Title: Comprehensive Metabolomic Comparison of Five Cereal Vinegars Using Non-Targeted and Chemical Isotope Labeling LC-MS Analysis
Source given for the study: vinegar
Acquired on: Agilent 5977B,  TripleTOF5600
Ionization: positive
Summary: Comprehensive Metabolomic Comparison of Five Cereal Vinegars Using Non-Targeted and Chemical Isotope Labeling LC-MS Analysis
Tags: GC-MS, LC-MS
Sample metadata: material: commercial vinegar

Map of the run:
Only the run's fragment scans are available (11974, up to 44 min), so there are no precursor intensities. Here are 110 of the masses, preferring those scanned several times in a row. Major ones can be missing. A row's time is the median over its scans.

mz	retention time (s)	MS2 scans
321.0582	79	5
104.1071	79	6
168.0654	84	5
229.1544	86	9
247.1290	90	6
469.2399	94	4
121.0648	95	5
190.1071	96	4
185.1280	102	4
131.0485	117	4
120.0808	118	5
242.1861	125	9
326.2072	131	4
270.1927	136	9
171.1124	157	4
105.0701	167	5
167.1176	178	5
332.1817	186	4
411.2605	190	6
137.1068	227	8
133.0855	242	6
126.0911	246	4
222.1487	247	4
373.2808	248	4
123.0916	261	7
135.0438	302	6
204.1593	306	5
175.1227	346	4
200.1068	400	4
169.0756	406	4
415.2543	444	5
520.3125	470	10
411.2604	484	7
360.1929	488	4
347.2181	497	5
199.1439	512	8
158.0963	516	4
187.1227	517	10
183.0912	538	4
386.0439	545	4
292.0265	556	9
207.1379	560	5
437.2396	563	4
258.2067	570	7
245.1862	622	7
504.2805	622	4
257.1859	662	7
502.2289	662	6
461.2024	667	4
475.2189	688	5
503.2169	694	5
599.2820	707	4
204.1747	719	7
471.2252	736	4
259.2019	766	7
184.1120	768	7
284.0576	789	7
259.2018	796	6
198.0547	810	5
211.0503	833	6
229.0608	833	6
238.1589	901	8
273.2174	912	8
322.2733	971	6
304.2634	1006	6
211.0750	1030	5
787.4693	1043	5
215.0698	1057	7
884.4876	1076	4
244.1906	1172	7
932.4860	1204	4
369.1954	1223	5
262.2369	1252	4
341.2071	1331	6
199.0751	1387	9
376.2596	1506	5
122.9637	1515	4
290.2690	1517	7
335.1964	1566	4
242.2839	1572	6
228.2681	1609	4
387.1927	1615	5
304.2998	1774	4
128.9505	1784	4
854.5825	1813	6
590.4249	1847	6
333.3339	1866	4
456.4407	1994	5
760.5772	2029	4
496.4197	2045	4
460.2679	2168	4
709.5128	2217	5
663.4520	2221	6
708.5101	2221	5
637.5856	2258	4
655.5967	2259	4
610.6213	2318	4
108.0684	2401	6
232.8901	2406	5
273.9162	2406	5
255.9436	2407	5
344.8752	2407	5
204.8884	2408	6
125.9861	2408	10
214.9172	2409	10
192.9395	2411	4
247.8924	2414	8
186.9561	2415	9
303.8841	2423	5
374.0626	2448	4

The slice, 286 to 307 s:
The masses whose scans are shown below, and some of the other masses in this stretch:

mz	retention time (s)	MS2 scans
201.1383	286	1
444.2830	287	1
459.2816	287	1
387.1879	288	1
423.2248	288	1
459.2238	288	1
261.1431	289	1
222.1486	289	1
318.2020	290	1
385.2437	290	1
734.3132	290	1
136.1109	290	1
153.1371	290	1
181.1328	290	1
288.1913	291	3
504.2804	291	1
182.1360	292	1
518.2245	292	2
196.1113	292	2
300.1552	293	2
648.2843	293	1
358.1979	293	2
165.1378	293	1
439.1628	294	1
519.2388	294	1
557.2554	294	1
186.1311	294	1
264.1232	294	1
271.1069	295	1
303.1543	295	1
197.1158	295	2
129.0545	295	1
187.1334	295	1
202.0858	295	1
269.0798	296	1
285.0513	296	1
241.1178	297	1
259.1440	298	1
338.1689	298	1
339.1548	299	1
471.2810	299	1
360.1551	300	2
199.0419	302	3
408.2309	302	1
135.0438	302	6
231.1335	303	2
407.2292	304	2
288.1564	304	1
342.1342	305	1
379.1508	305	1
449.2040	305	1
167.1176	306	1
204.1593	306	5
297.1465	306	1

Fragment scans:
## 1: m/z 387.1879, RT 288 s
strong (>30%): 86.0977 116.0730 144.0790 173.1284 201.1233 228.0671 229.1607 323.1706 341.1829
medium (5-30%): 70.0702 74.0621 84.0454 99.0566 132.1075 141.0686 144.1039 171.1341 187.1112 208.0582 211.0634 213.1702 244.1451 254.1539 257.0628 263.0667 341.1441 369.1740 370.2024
Neutral losses: CH2O2 to 341.1829. By mass alone: 99.0566 C4H7N2O+, 84.0454 C4H6NO+. Formula: undetermined. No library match.

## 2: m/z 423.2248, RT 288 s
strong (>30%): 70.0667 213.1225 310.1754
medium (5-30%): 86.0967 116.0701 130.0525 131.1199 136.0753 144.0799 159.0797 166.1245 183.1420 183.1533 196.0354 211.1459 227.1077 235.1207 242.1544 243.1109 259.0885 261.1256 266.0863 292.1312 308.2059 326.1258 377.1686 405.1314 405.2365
By mass alone: 116.0701 C5H10NO2+, 86.0967 C5H12N+. Often a marker: 86.0967 (leucine or isoleucine immonium); isomers are possible. Formula: undetermined. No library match.

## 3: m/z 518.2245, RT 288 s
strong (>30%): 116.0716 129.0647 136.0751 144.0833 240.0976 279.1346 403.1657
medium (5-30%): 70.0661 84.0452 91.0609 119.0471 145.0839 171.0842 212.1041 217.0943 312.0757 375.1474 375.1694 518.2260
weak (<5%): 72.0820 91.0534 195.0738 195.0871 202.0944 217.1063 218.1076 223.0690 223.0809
Ion C24H32N5O8+, likely [M+H]+ of C24H31N5O8; structure open. Estimated probability 0.97.
Peaks:
518.2260 = C24H32N5O8+ precursor
375.1474 = C21H19N4O3+
279.1346 = C14H19N2O4+
240.0976 = C10H14N3O4+
223.0809 = C8H15O7+
217.0943 = C7H13N4O4+
212.1041 = C9H14N3O3+
136.0751 = C8H10NO+
119.0471 = C6H5N3+•
116.0716 = C5H10NO2+
84.0452 = C4H6NO+
72.0820 = C4H10N+
70.0661 = C4H8N+
Chance of each structure for C24H31N5O8 [M+H]+:
0.14 NC(=O)CCC(NC(=O)C1CCC(=O)N1)C(=O)NC(Cc1ccc(O)cc1)C(=O)N1CCCC1C(=O)O (in silico)
0.86 other

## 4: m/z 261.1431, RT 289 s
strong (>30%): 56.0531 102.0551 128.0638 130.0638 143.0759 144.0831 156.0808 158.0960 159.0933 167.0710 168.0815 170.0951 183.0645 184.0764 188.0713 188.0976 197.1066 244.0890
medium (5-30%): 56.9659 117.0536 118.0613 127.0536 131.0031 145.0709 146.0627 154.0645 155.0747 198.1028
By mass alone: 158.0960 C11H12N+, 156.0808 C11H10N+, 102.0551 C4H8NO2+. Formula: undetermined. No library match.

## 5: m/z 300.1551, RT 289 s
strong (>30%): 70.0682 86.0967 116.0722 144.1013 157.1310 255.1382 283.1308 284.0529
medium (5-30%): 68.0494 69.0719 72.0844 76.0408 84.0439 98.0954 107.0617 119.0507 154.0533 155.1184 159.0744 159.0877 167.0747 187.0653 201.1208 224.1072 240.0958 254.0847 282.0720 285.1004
Tentative composition C13H22N3O5+.

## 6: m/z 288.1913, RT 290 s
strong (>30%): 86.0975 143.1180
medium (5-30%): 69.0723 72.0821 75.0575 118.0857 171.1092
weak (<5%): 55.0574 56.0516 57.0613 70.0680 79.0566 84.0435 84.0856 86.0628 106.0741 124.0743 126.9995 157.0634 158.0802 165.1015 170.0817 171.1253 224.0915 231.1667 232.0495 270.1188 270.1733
By mass alone: 118.0857 C5H12NO2+, 86.0975 C5H12N+. Often a marker: 86.0975 (leucine or isoleucine immonium); isomers are possible. Ranked ion formulas (unconfirmed): C13H26N3O4+ 0.23. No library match.

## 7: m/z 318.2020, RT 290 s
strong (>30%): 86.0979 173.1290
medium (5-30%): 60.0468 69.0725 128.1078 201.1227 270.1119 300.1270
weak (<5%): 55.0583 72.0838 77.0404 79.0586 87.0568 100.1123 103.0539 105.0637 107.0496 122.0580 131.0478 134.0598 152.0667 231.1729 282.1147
Ion C14H28N3O5+, likely [M+H]+ of C14H27N3O5; structure open. Estimated probability 0.97. Class: Carboxylic acids and derivatives.
Peaks:
201.1227 = C9H17N2O3+
173.1290 = C8H17N2O2+
128.1078 = C7H14NO+
Chance of each structure for C14H27N3O5 [M+H]+:
0.35 Ser-Ile-Val, CCC(C)C(NC(=O)C(N)CO)C(=O)NC(C(=O)O)C(C)C
0.11 Ser-Leu-Val, CC(C)CC(NC(=O)C(N)CO)C(=O)NC(C(=O)O)C(C)C
0.54 other

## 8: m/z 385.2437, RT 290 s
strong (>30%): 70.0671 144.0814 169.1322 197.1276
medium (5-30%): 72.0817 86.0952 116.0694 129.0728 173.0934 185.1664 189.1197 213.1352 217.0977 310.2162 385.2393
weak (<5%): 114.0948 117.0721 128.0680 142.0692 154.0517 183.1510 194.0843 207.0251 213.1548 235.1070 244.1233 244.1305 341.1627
By mass alone: 144.0814 C10H10N+, 72.0817 C4H10N+. Formula: undetermined. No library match.

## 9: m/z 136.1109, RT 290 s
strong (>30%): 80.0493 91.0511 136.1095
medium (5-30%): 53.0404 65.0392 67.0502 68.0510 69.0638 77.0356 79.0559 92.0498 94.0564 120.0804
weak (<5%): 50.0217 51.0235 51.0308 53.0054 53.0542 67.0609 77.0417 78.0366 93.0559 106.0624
Ion formula C9H14N+; adduct and structure open. May be an in-source fragment. Estimated probability 0.98.
Peaks:
120.0804 = C8H10N+ (CH4 lost)
92.0498 = C6H6N+ (C3H8 lost)
80.0493 = C5H6N+ (C4H8 lost)
65.0392 = C5H5+ (C4H9N lost)

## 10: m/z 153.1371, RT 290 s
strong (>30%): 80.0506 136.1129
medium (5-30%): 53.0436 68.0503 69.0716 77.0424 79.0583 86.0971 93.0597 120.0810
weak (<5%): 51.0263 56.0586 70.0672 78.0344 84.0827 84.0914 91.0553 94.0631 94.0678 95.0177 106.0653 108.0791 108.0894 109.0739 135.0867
By mass alone: 86.0971 C5H12N+. Often a marker: 86.0971 (leucine or isoleucine immonium); isomers are possible. Formula: undetermined. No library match.

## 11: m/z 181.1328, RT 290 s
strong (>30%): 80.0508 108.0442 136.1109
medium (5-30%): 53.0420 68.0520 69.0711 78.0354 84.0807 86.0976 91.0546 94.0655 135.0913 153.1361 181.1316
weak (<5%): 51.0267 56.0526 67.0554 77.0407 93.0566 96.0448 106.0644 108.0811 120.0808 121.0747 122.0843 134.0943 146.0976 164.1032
Ion C10H17N2O+, likely [M+H]+ of C10H16N2O; structure open.

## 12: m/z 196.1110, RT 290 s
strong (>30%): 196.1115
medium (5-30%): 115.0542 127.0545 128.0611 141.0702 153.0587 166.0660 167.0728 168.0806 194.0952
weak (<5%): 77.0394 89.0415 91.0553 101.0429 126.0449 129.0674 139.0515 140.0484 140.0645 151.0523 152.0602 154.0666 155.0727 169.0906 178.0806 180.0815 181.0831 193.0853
Ion C14H14N+, likely [M+H]+ of C14H13N; structure open. Estimated probability 0.87.
Peaks:
196.1115 = C14H14N+ precursor
180.0815 = C13H10N+ (CH4 lost)
168.0806 = C12H10N+ (C2H4 lost)
167.0728 = C12H9N+•
166.0660 = C12H8N+ (C2H6 lost)
153.0587 = C11H7N+•
141.0702 = C11H9+ (C3H5N lost)
128.0611 = C10H8+•
127.0545 = C10H7+ (C4H7N lost)
115.0542 = C9H7+ (C5H7N lost)
91.0553 = C7H7+
77.0394 = C6H5+

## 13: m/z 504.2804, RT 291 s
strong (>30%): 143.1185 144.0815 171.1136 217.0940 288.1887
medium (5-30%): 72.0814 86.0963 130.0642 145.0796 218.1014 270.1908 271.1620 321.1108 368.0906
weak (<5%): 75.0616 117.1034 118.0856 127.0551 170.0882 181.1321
Tentative composition C24H42NO10+. This spectrum alone may not be enough to confirm it. Estimated probability 0.58.
Peaks:
218.1014 = C9H16NO5+

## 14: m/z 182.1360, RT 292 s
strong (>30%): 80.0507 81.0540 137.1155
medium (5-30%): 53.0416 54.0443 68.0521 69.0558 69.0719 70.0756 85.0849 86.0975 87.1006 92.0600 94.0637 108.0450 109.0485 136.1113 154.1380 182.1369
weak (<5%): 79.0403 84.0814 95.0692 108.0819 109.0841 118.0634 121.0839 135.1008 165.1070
Ion formula C10H17N2O+; adduct and structure open. What was isolated is the M+1 isotope of that ion.

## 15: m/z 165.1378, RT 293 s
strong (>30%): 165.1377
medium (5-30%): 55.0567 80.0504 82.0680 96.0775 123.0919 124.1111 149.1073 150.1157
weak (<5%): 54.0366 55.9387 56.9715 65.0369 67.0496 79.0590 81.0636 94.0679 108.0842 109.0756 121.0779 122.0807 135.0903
Tentative composition C10H17N2+. This spectrum alone may not be enough to confirm it. Estimated probability 0.68.
Peaks:
165.1377 = C10H17N2+ precursor
150.1157 = C9H14N2+•
149.1073 = C9H13N2+ (CH4 lost)
124.1111 = C8H14N+ (C2H3N lost)
123.0919 = C7H11N2+ (C3H6 lost)
109.0756 = C6H9N2+ (C4H8 lost)
80.0504 = C5H6N+ (C5H11N lost)

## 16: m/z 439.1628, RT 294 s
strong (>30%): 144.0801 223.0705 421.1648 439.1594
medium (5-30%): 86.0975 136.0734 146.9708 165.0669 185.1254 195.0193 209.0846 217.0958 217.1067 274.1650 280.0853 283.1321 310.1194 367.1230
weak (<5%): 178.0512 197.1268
Neutral losses: C5H7NO3 to 310.1194. By mass alone: 86.0975 C5H12N+. Formula: undetermined. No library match.

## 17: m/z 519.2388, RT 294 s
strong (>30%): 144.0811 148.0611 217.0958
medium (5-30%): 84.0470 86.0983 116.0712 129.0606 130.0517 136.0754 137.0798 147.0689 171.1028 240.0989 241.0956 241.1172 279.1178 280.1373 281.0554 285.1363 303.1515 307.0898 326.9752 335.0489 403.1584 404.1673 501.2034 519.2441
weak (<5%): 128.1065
By mass alone: 144.0811 C10H10N+, 116.0712 C5H10NO2+. Formula: undetermined. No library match.

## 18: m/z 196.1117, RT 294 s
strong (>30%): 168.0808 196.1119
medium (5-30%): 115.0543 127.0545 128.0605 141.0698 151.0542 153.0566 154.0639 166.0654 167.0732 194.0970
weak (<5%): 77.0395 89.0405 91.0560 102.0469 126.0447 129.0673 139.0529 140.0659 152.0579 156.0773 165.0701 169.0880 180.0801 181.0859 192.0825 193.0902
Ion C14H14N+, likely [M+H]+ of C14H13N; structure open. Estimated probability 0.87.
Peaks:
196.1119 = C14H14N+ precursor
180.0801 = C13H10N+ (CH4 lost)
168.0808 = C12H10N+ (C2H4 lost)
167.0732 = C12H9N+•
166.0654 = C12H8N+ (C2H6 lost)
165.0701 = C13H9+ (CH5N lost)
153.0566 = C11H7N+•
151.0542 = C12H7+ (C2H7N lost)
141.0698 = C11H9+ (C3H5N lost)
127.0545 = C10H7+ (C4H7N lost)
115.0543 = C9H7+ (C5H7N lost)
77.0395 = C6H5+

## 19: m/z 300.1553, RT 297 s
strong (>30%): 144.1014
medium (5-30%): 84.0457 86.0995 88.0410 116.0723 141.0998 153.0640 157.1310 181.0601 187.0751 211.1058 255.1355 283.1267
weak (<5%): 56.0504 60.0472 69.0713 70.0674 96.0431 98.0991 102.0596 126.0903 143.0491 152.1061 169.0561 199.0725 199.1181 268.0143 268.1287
Ion C13H22N3O5+, likely [M+H]+ of C13H21N3O5; structure open. Estimated probability 0.72.
Peaks:
268.1287 = C12H18N3O4+ (CH4O lost)
255.1355 = C12H19N2O4+ (CH3NO lost)
199.0725 = C8H11N2O4+
187.0751 = C12H11O2+
181.0601 = C8H9N2O3+
144.1014 = C7H14NO2+

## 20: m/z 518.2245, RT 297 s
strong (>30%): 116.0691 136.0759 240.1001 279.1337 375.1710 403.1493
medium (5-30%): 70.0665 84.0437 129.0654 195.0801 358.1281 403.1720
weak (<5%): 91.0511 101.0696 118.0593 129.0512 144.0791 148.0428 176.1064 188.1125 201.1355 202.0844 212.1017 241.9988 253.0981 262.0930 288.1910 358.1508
Ion C24H32N5O8+, likely [M+H]+ of C24H31N5O8; structure open. This scan alone may not settle the call. Estimated probability 0.88.
Peaks:
403.1493 = C20H23N2O7+
375.1710 = C23H23N2O3+
358.1281 = C19H20NO6+
288.1910 = C13H26N3O4+
279.1337 = C14H19N2O4+
253.0981 = C15H13N2O2+
195.0801 = C14H11O+
176.1064 = C11H14NO+
136.0759 = C8H10NO+
129.0654 = C5H9N2O2+
91.0511 = C2H7N2O2+
84.0437 = C4H6NO+
Chance of each structure for C24H31N5O8 [M+H]+:
0.11 NC(=O)CCC(NC(=O)C1CCC(=O)N1)C(=O)NC(Cc1ccc(O)cc1)C(=O)N1CCCC1C(=O)O (in silico)
0.89 other

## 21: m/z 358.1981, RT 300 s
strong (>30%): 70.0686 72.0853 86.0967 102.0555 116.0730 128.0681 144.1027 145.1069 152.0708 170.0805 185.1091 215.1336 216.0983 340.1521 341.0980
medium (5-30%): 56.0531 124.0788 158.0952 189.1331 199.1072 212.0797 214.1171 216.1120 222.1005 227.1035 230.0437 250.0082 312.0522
Tentative composition C16H28N3O6+. This spectrum alone may not be enough to confirm it.

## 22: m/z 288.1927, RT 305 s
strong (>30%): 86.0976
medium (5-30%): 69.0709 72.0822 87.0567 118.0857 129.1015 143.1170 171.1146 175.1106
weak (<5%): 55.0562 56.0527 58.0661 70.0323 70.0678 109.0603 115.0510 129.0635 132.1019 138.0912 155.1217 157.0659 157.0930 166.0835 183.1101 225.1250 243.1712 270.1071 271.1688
[M+H]+ of C13H25N3O4; a weak lead is Ile-Gly-Val, CCC(C)C(N)C(=O)NCC(=O)NC(C(=O)O)C(C)C or something close to it. Estimated probability 0.52.
Peaks:
175.1106 = C10H13N3+•
143.1170 = C7H15N2O+
129.1015 = C6H13N2O+
118.0857 = C5H12NO2+
86.0976 = C5H12N+
69.0709 = C5H9+
Chance of each structure for C13H25N3O4 [M+H]+:
0.34 Ile-Gly-Val, CCC(C)C(N)C(=O)NCC(=O)NC(C(=O)O)C(C)C
0.06 Leu-Gly-Val, CC(C)CC(N)C(=O)NCC(=O)NC(C(=O)O)C(C)C
0.60 other

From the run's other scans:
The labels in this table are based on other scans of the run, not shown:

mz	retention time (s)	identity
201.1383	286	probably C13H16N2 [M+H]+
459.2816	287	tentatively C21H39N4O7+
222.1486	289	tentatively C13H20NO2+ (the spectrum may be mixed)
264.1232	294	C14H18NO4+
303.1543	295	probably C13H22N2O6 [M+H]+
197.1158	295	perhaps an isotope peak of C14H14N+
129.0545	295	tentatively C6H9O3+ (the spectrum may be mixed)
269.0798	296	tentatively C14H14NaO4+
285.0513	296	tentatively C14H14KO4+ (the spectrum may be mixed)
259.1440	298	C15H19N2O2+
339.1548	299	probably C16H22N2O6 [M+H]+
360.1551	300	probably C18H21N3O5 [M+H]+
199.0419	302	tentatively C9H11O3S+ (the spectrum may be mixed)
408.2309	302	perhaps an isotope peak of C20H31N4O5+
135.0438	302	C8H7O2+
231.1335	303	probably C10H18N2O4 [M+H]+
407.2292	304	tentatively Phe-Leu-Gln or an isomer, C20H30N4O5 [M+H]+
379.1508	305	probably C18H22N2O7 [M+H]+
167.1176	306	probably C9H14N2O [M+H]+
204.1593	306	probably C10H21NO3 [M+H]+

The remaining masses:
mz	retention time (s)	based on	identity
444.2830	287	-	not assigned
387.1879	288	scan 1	not assigned
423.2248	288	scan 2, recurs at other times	not assigned (perhaps background, or a peak's tail)
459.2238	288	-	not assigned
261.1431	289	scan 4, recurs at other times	not assigned (perhaps background, or a peak's tail)
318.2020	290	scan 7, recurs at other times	probably C14H27N3O5 [M+H]+ (perhaps background, or a peak's tail)
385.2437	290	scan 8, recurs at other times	not assigned (perhaps background, or a peak's tail)
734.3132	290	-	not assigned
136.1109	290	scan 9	probably C9H14N+
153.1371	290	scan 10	not assigned
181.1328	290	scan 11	probably C10H16N2O [M+H]+
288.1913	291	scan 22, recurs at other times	tentatively Ile-Gly-Val or an isomer, C13H25N3O4 [M+H]+ (perhaps background, or a peak's tail)
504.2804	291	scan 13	tentatively C24H42NO10+
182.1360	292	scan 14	perhaps an isotope peak of C10H17N2O+
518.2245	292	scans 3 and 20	probably C24H31N5O8 [M+H]+
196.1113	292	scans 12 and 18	probably C14H13N [M+H]+
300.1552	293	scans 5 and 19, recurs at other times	probably C13H21N3O5 [M+H]+ (perhaps background, or a peak's tail)
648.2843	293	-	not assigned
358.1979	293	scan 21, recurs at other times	tentatively C16H28N3O6+ (perhaps background, or a peak's tail)
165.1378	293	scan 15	tentatively C10H17N2+
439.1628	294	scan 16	not assigned
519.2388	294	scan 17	not assigned
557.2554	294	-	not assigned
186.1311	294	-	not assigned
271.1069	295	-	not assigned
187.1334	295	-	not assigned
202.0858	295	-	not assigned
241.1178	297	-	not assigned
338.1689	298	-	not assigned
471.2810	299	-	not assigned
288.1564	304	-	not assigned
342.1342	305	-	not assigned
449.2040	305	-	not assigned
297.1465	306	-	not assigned